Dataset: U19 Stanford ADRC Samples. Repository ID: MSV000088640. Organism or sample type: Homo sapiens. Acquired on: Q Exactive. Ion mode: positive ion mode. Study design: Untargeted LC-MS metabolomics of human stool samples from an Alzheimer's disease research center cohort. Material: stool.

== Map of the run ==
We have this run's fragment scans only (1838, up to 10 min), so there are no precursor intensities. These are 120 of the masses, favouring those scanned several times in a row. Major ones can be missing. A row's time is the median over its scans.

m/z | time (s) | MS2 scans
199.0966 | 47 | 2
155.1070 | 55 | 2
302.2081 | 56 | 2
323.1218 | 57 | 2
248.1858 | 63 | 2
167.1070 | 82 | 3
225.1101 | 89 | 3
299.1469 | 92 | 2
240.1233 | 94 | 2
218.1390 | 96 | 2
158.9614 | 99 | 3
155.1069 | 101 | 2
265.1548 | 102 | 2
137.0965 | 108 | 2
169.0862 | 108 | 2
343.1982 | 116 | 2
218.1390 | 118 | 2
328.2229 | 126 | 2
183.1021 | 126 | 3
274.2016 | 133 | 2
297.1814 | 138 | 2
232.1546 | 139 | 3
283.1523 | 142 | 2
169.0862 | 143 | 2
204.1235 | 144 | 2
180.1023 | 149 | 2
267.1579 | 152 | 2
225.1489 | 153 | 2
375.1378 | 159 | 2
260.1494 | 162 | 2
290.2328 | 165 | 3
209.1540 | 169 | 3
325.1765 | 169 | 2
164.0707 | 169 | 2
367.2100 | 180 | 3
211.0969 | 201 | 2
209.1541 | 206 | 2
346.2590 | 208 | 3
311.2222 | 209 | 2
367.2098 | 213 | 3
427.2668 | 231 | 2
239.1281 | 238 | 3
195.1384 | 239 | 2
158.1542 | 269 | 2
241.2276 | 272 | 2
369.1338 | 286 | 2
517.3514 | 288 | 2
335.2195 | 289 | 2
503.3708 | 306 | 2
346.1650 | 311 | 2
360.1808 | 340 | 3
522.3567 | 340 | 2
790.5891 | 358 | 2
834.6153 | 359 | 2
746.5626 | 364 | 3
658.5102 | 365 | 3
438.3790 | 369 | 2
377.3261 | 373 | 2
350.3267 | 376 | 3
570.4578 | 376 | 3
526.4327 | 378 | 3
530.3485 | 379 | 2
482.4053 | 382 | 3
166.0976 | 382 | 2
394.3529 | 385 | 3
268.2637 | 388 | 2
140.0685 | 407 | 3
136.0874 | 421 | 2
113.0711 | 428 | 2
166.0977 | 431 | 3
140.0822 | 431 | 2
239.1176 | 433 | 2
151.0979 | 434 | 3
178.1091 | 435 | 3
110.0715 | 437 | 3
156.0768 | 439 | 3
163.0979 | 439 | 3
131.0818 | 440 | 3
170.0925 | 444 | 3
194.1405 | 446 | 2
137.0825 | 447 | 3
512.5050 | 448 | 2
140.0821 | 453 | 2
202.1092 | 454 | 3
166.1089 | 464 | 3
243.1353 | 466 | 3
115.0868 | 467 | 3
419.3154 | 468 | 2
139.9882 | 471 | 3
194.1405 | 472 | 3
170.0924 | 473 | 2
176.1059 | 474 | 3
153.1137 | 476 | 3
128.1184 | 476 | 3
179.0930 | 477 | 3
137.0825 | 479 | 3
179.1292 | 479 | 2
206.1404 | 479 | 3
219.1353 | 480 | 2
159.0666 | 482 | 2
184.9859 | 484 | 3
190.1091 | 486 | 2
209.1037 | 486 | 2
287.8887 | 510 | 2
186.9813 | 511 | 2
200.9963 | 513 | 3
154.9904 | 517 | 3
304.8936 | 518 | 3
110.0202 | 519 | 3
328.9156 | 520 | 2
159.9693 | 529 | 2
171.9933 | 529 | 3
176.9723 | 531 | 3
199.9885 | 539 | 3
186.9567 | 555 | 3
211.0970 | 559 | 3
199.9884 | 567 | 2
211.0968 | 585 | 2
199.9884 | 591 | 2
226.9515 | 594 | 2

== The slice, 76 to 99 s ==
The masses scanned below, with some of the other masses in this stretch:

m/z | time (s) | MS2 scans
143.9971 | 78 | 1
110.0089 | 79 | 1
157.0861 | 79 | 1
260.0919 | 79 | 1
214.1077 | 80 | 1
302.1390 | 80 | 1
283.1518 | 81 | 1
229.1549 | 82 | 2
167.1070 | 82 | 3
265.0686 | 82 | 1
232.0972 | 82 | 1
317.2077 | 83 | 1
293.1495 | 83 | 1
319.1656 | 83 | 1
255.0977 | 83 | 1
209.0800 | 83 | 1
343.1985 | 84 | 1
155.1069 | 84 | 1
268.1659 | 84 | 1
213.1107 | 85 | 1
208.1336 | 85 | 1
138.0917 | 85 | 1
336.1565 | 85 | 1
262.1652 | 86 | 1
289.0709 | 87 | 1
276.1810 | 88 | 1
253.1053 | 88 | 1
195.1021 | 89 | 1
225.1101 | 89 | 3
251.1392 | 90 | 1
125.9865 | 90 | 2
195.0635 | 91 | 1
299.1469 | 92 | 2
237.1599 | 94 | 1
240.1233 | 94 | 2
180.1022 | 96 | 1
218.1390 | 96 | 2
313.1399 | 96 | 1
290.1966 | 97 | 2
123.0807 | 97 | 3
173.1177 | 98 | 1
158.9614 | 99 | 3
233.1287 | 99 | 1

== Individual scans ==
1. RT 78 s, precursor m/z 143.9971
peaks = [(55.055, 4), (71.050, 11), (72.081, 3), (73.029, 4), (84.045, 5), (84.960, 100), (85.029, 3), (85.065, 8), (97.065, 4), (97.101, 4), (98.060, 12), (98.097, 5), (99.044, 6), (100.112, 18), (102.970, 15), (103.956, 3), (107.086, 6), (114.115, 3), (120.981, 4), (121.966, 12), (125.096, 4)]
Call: Formula: undetermined. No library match.

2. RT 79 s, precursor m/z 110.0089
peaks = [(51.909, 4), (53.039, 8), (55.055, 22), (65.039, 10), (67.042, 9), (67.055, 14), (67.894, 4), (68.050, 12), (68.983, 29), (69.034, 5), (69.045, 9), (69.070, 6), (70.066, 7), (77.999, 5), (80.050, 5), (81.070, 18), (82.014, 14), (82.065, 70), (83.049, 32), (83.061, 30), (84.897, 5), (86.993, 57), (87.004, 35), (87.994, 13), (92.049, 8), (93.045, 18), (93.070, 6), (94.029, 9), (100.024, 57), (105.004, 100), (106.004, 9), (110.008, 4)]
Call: Reads as magnesium adduct ion (MgC3H4NO2+). Confidence 0.79.

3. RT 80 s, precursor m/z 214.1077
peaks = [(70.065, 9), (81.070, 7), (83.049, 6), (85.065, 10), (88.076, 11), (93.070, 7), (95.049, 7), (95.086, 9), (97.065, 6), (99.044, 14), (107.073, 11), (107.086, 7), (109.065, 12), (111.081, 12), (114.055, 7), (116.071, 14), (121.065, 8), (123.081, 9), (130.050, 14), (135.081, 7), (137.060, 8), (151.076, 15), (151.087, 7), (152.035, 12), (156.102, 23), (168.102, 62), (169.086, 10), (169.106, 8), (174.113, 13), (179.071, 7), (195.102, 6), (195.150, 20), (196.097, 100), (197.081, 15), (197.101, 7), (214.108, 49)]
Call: The ion is C10H16NO4+. Confidence 1.00.
Peaks:
- 70.065 = C4H8N+
- 81.070 = C6H9+
- 83.049 = C5H7O+
- 85.065 = C5H9O+
- 88.076 = C4H10NO+
- 93.070 = C7H9+
- 95.049 = C6H7O+
- 95.086 = C7H11+
- 97.065 = C6H9O+
- 99.044 = C5H7O2+
- 107.073 = C7H9N+•
- 107.086 = C8H11+
- 109.065 = C7H9O+
- 111.081 = C7H11O+
- 114.055 = C5H8NO2+
- 116.071 = C5H10NO2+
- 121.065 = C8H9O+
- 123.081 = C8H11O+
- 130.050 = C5H8NO3+
- 135.081 = C9H11O+
- 137.060 = C8H9O2+
- 151.076 = C9H11O2+
- 152.035 = C7H6NO3+
- 156.102 = C8H14NO2+
- 168.102 = C9H14NO2+
- 169.086 = C9H13O3+
- 179.071 = C10H11O3+
- 196.097 = C10H14NO3+
- 197.081 = C10H13O4+
- 214.108 = precursor

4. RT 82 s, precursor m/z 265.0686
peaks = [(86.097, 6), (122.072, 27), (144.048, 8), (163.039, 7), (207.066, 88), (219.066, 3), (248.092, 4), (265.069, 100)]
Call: The ion is C11H14NaO6+. This ion alone may not settle the call. Confidence 0.93.
Peaks:
- 163.039 = C9H7O3+
- 207.066 = C11H11O4+
- 265.069 = precursor

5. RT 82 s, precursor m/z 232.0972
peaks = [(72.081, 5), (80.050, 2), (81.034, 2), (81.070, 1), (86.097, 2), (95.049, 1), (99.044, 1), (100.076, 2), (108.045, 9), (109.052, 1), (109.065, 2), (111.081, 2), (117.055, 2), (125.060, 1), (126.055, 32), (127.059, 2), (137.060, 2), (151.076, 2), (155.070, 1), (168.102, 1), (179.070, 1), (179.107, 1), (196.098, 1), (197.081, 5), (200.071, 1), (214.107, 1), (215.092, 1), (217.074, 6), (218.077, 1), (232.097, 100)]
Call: C13H14NO3+; most likely C13H13NO3 as [M+H]+. No structure assigned. Confidence 0.85.
Peaks:
- 80.050 = C5H6N+
- 81.034 = C5H5O+
- 81.070 = C6H9+
- 100.076 = C5H10NO+
- 108.045 = C6H6NO+
- 109.065 = C7H9O+
- 111.081 = C7H11O+
- 117.055 = C5H9O3+
- 126.055 = C6H8NO2+
- 137.060 = C8H9O2+
- 151.076 = C9H11O2+
- 217.074 = C12H11NO3+•
- 232.097 = precursor

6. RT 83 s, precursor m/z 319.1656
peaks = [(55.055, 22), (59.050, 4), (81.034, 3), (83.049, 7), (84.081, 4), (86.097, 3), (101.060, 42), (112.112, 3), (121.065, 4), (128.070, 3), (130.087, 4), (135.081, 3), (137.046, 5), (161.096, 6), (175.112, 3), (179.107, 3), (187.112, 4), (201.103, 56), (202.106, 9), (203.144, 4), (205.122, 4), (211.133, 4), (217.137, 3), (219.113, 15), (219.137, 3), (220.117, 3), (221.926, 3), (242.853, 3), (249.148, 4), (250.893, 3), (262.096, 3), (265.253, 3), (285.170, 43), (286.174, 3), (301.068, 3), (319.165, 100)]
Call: Tentative composition C17H23N2O4+. This spectrum alone may not be enough to confirm it. Confidence 0.59.
Structure candidates for C17H22N2O4 [M+H]+, most likely first:
- C[N+](C)(C)CC(CC(=O)[O-])OC(=O)Cc1c[nH]c2ccccc12 (32%)
- not listed (68%)
Peaks:
- 55.055 = C4H7+
- 59.050 = C3H7O+
- 81.034 = C5H5O+
- 83.049 = C5H7O+
- 84.081 = C5H10N+
- 86.097 = C5H12N+
- 101.060 = C5H9O2+
- 112.112 = C7H14N+
- 121.065 = C8H9O+
- 128.070 = C6H10NO2+
- 130.087 = C6H12NO2+
- 135.081 = C9H11O+
- 161.096 = C11H13O+
- 175.112 = C12H15O+
- 179.107 = C11H15O2+
- 187.112 = C13H15O+
- 201.103 = C12H13N2O+
- 203.144 = C14H19O+
- 205.122 = C13H17O2+
- 211.133 = C12H19O3+
- 219.113 = C12H15N2O2+
- 249.148 = C15H21O3+
- 319.165 = precursor

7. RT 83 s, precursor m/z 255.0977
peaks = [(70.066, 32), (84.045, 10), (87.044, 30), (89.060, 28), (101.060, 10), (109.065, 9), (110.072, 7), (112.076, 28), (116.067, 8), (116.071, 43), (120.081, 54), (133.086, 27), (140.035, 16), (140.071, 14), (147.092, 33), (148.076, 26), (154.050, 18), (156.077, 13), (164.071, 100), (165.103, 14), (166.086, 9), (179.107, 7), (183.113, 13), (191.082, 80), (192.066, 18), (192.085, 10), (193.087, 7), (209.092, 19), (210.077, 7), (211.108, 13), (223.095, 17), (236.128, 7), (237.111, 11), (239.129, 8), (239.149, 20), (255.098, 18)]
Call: The ion is C11H15N2O5+. Confidence 0.99. Likely class: Carboxylic acids and derivatives.
Peaks:
- 70.066 = C4H8N+
- 84.045 = C4H6NO+
- 87.044 = C4H7O2+
- 89.060 = C4H9O2+
- 101.060 = C5H9O2+
- 109.065 = C7H9O+
- 112.076 = C6H10NO+
- 116.071 = C5H10NO2+
- 120.081 = C8H10N+
- 140.035 = C6H6NO3+
- 140.071 = C7H10NO2+
- 147.092 = C9H11N2+
- 148.076 = C9H10NO+
- 154.050 = C7H8NO3+
- 164.071 = C9H10NO2+
- 165.103 = C9H13N2O+
- 166.086 = C9H12NO2+
- 183.113 = C9H15N2O2+
- 191.082 = C10H11N2O2+
- 192.066 = C10H10NO3+
- 209.092 = C10H13N2O3+
- 210.077 = C10H12NO4+
- 211.108 = C10H15N2O3+
- 255.098 = precursor

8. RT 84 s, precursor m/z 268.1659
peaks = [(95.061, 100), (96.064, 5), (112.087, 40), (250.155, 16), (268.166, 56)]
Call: C13H22N3O3+; most likely C13H21N3O3 as [M+H]+. No structure assigned. Confidence 0.98. Likely class: Fatty Acyls.
Structure candidates for C13H21N3O3 [M+H]+, most likely first:
- O=C(O)CCCCCCC(=O)NCCc1cnc[nH]1 (in silico) (18%)
- not listed (82%)
Peaks:
- 95.061 = C5H7N2+
- 112.087 = C5H10N3+
- 250.155 = C13H20N3O2+
- 268.166 = precursor

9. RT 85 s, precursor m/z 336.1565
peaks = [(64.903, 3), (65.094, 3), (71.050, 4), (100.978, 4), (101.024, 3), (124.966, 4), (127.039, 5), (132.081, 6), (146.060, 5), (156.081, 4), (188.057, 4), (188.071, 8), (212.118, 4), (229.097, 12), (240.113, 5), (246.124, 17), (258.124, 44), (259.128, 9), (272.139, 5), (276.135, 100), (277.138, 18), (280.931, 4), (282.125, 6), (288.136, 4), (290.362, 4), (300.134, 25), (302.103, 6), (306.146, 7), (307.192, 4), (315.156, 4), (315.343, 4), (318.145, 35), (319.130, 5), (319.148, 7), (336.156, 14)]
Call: C16H22N3O5+; most likely C16H21N3O5 as [M+H]+. No structure assigned. Confidence 0.92.
Peaks:
- 127.039 = C6H7O3+
- 132.081 = C9H10N+
- 146.060 = C9H8NO+
- 188.057 = C7H10NO5+
- 188.071 = C11H10NO2+
- 212.118 = C13H14N3+
- 229.097 = C13H13N2O2+
- 240.113 = C14H14N3O+
- 246.124 = C13H16N3O2+
- 258.124 = C14H16N3O2+
- 272.139 = C15H18N3O2+
- 276.135 = C14H18N3O3+
- 282.125 = C16H16N3O2+
- 288.136 = C15H18N3O3+
- 300.134 = C16H18N3O3+
- 306.146 = C15H20N3O4+
- 318.145 = C16H20N3O4+
- 319.130 = C16H19N2O5+
- 336.156 = precursor

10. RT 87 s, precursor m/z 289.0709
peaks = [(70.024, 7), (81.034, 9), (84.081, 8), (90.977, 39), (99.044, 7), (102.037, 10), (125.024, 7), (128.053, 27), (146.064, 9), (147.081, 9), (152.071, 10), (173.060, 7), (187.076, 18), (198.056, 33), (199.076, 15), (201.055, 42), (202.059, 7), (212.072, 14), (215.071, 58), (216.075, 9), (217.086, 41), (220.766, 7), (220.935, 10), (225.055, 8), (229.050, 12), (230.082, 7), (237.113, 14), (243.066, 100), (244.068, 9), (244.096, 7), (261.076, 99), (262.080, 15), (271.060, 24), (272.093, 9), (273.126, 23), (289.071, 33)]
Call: C15H13O6+; most likely C15H12O6 as [M+H]+. No structure assigned. Confidence 0.87.
Peaks:
- 81.034 = C5H5O+
- 99.044 = C5H7O2+
- 125.024 = C6H5O3+
- 173.060 = C11H9O2+
- 187.076 = C12H11O2+
- 199.076 = C13H11O2+
- 201.055 = C12H9O3+
- 215.071 = C13H11O3+
- 217.086 = C13H13O3+
- 225.055 = C14H9O3+
- 229.050 = C13H9O4+
- 243.066 = C14H11O4+
- 261.076 = C14H13O5+
- 271.060 = C15H11O5+
- 289.071 = precursor

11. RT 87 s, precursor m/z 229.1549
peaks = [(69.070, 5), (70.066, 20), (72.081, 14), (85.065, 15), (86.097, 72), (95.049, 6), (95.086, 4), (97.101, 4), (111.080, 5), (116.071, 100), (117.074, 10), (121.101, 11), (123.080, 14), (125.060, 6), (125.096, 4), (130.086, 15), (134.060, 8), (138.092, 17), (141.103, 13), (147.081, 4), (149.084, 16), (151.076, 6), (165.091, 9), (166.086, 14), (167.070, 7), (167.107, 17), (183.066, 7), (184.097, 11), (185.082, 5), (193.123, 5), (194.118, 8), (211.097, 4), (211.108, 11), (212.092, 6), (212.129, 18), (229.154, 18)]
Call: C11H21N2O3+; most likely C11H20N2O3 as [M+H]+. No structure assigned. Confidence 0.96. Likely class: Carboxylic acids and derivatives.
Structure candidates for C11H20N2O3 [M+H]+, most likely first:
- Leucylproline, CC(C)CC(N)C(=O)N1CCCC1C(=O)O (7%)
- H-Ile-Pro-OH, CCC(C)C(N)C(=O)N1CCCC1C(=O)O (5%)
- not listed (88%)
Peaks:
- 69.070 = C5H9+
- 70.066 = C4H8N+
- 72.081 = C4H10N+
- 85.065 = C5H9O+
- 86.097 = C5H12N+
- 95.049 = C6H7O+
- 95.086 = C7H11+
- 97.101 = C7H13+
- 111.080 = C7H11O+
- 116.071 = C5H10NO2+
- 121.101 = C9H13+
- 123.080 = C8H11O+
- 125.060 = C7H9O2+
- 125.096 = C8H13O+
- 130.086 = C6H12NO2+
- 134.060 = C8H8NO+
- 138.092 = C8H12NO+
- 141.103 = C7H13N2O+
- 147.081 = C10H11O+
- 149.084 = C9H11NO+•
- 151.076 = C9H11O2+
- 165.091 = C10H13O2+
- 166.086 = C9H12NO2+
- 167.107 = C10H15O2+
- 184.097 = C9H14NO3+
- 194.118 = C11H16NO2+
- 212.129 = C11H18NO3+
- 229.154 = precursor

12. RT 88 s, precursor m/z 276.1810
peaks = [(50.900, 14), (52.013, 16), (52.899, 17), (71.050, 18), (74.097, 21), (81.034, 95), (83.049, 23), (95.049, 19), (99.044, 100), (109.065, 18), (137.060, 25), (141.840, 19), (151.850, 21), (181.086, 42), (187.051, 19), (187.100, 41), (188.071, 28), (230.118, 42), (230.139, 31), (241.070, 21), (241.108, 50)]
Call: Tentative composition C13H26NO5+. Confidence 0.73.
Peaks:
- 71.050 = C4H7O+
- 74.097 = C4H12N+
- 81.034 = C5H5O+
- 83.049 = C5H7O+
- 95.049 = C6H7O+
- 99.044 = C5H7O2+
- 109.065 = C7H9O+
- 137.060 = C8H9O2+
- 181.086 = C10H13O3+
- 230.139 = C11H20NO4+

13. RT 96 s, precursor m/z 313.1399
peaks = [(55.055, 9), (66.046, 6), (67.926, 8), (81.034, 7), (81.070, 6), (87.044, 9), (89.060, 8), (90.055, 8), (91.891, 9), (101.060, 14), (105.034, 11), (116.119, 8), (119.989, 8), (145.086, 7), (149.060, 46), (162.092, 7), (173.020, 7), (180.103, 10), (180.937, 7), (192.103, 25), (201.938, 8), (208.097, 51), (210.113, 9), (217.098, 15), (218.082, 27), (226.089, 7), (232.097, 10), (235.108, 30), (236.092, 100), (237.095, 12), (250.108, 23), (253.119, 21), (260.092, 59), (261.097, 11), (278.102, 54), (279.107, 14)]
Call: C14H21N2O6+; most likely C14H20N2O6 as [M+H]+. No structure assigned. Confidence 0.81.
Peaks:
- 55.055 = C4H7+
- 81.034 = C5H5O+
- 81.070 = C6H9+
- 87.044 = C4H7O2+
- 89.060 = C4H9O2+
- 90.055 = C3H8NO2+
- 101.060 = C5H9O2+
- 105.034 = C7H5O+
- 145.086 = C7H13O3+
- 149.060 = C9H9O2+
- 162.092 = C10H12NO+
- 173.020 = C5H5N2O5+
- 180.103 = C10H14NO2+
- 192.103 = C11H14NO2+
- 208.097 = C11H14NO3+
- 210.113 = C11H16NO3+
- 217.098 = C12H13N2O2+
- 218.082 = C12H12NO3+
- 232.097 = C13H14NO3+
- 235.108 = C12H15N2O3+
- 236.092 = C12H14NO4+
- 250.108 = C13H16NO4+
- 253.119 = C12H17N2O4+
- 260.092 = C14H14NO4+
- 278.102 = C14H16NO5+

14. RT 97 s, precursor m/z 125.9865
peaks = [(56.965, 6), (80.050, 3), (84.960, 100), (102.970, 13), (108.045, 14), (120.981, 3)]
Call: Reads as calcium adduct ion (CaC3H4NO2+). Confidence 0.65.

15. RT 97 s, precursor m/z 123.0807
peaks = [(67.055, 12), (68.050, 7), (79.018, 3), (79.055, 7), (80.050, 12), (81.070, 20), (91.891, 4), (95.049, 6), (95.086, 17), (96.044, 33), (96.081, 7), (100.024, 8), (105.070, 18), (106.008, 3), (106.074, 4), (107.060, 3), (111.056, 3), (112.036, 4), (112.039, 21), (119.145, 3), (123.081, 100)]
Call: C8H11O+; most likely C8H10O as [M+H]+. No structure assigned.

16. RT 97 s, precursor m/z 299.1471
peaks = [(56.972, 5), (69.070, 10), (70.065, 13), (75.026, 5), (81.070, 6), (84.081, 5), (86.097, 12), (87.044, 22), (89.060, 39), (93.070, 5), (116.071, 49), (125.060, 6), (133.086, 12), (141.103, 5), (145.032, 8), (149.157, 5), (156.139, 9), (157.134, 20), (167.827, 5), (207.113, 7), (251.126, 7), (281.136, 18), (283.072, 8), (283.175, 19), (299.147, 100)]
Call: Losses from the precursor: H2O to 281.136. Formula candidates: C11H19N6O4+, score 0.64. The first would be C11H18N6O4 as [M+H]+. Assuming C11H19N6O4+: assigned ions: 281.136 C11H17N6O3+, 251.126 C10H15N6O2+, 157.134 C8H17N2O+, 141.103 C7H13N2O+, 133.086 C6H13O3+, 125.060 C7H9O2+, 116.071 C5H10NO2+, 93.070 C7H9+, 89.060 C4H9O2+, 87.044 C4H7O2+, 86.097 C5H12N+, 84.081 C5H10N+, 81.070 C6H9+, 70.065 C4H8N+, 69.070 C5H9+. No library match.

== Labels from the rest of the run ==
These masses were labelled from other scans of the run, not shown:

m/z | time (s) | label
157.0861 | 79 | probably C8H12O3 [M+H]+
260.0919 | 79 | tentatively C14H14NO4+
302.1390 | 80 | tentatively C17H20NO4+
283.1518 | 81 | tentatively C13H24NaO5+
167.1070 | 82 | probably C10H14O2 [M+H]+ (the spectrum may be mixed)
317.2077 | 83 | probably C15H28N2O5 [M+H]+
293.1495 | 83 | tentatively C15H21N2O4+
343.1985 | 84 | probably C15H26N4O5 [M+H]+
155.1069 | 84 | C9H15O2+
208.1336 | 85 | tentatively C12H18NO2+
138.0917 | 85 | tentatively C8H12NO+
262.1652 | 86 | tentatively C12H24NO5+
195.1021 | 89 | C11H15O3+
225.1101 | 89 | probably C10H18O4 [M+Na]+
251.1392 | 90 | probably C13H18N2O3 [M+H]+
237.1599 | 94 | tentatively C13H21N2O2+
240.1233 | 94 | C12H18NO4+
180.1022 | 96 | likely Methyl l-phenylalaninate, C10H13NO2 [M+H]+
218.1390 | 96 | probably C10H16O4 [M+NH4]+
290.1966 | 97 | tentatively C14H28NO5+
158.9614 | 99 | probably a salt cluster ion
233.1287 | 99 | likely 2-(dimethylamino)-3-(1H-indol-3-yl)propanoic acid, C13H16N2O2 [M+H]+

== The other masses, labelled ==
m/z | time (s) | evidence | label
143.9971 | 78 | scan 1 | unassigned
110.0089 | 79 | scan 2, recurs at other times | probably a magnesium adduct ion (perhaps background, or a peak's tail)
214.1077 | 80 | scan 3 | C10H16NO4+
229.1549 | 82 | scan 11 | probably C11H20N2O3 [M+H]+
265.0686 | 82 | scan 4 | probably C11H14NaO6+
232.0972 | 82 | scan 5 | probably C13H13NO3 [M+H]+
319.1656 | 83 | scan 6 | tentatively C17H23N2O4+
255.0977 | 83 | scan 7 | C11H15N2O5+
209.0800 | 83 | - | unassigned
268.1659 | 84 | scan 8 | probably C13H21N3O3 [M+H]+
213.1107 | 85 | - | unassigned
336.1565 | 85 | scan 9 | probably C16H21N3O5 [M+H]+
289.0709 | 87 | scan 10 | probably C15H12O6 [M+H]+
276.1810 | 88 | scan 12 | tentatively C13H26NO5+
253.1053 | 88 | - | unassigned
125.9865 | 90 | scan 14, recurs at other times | probably a calcium adduct ion (perhaps background, or a peak's tail)
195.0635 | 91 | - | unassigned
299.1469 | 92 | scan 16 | unassigned
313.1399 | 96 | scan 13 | probably C14H20N2O6 [M+H]+
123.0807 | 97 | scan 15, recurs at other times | probably C8H10O [M+H]+ (perhaps background, or a peak's tail)
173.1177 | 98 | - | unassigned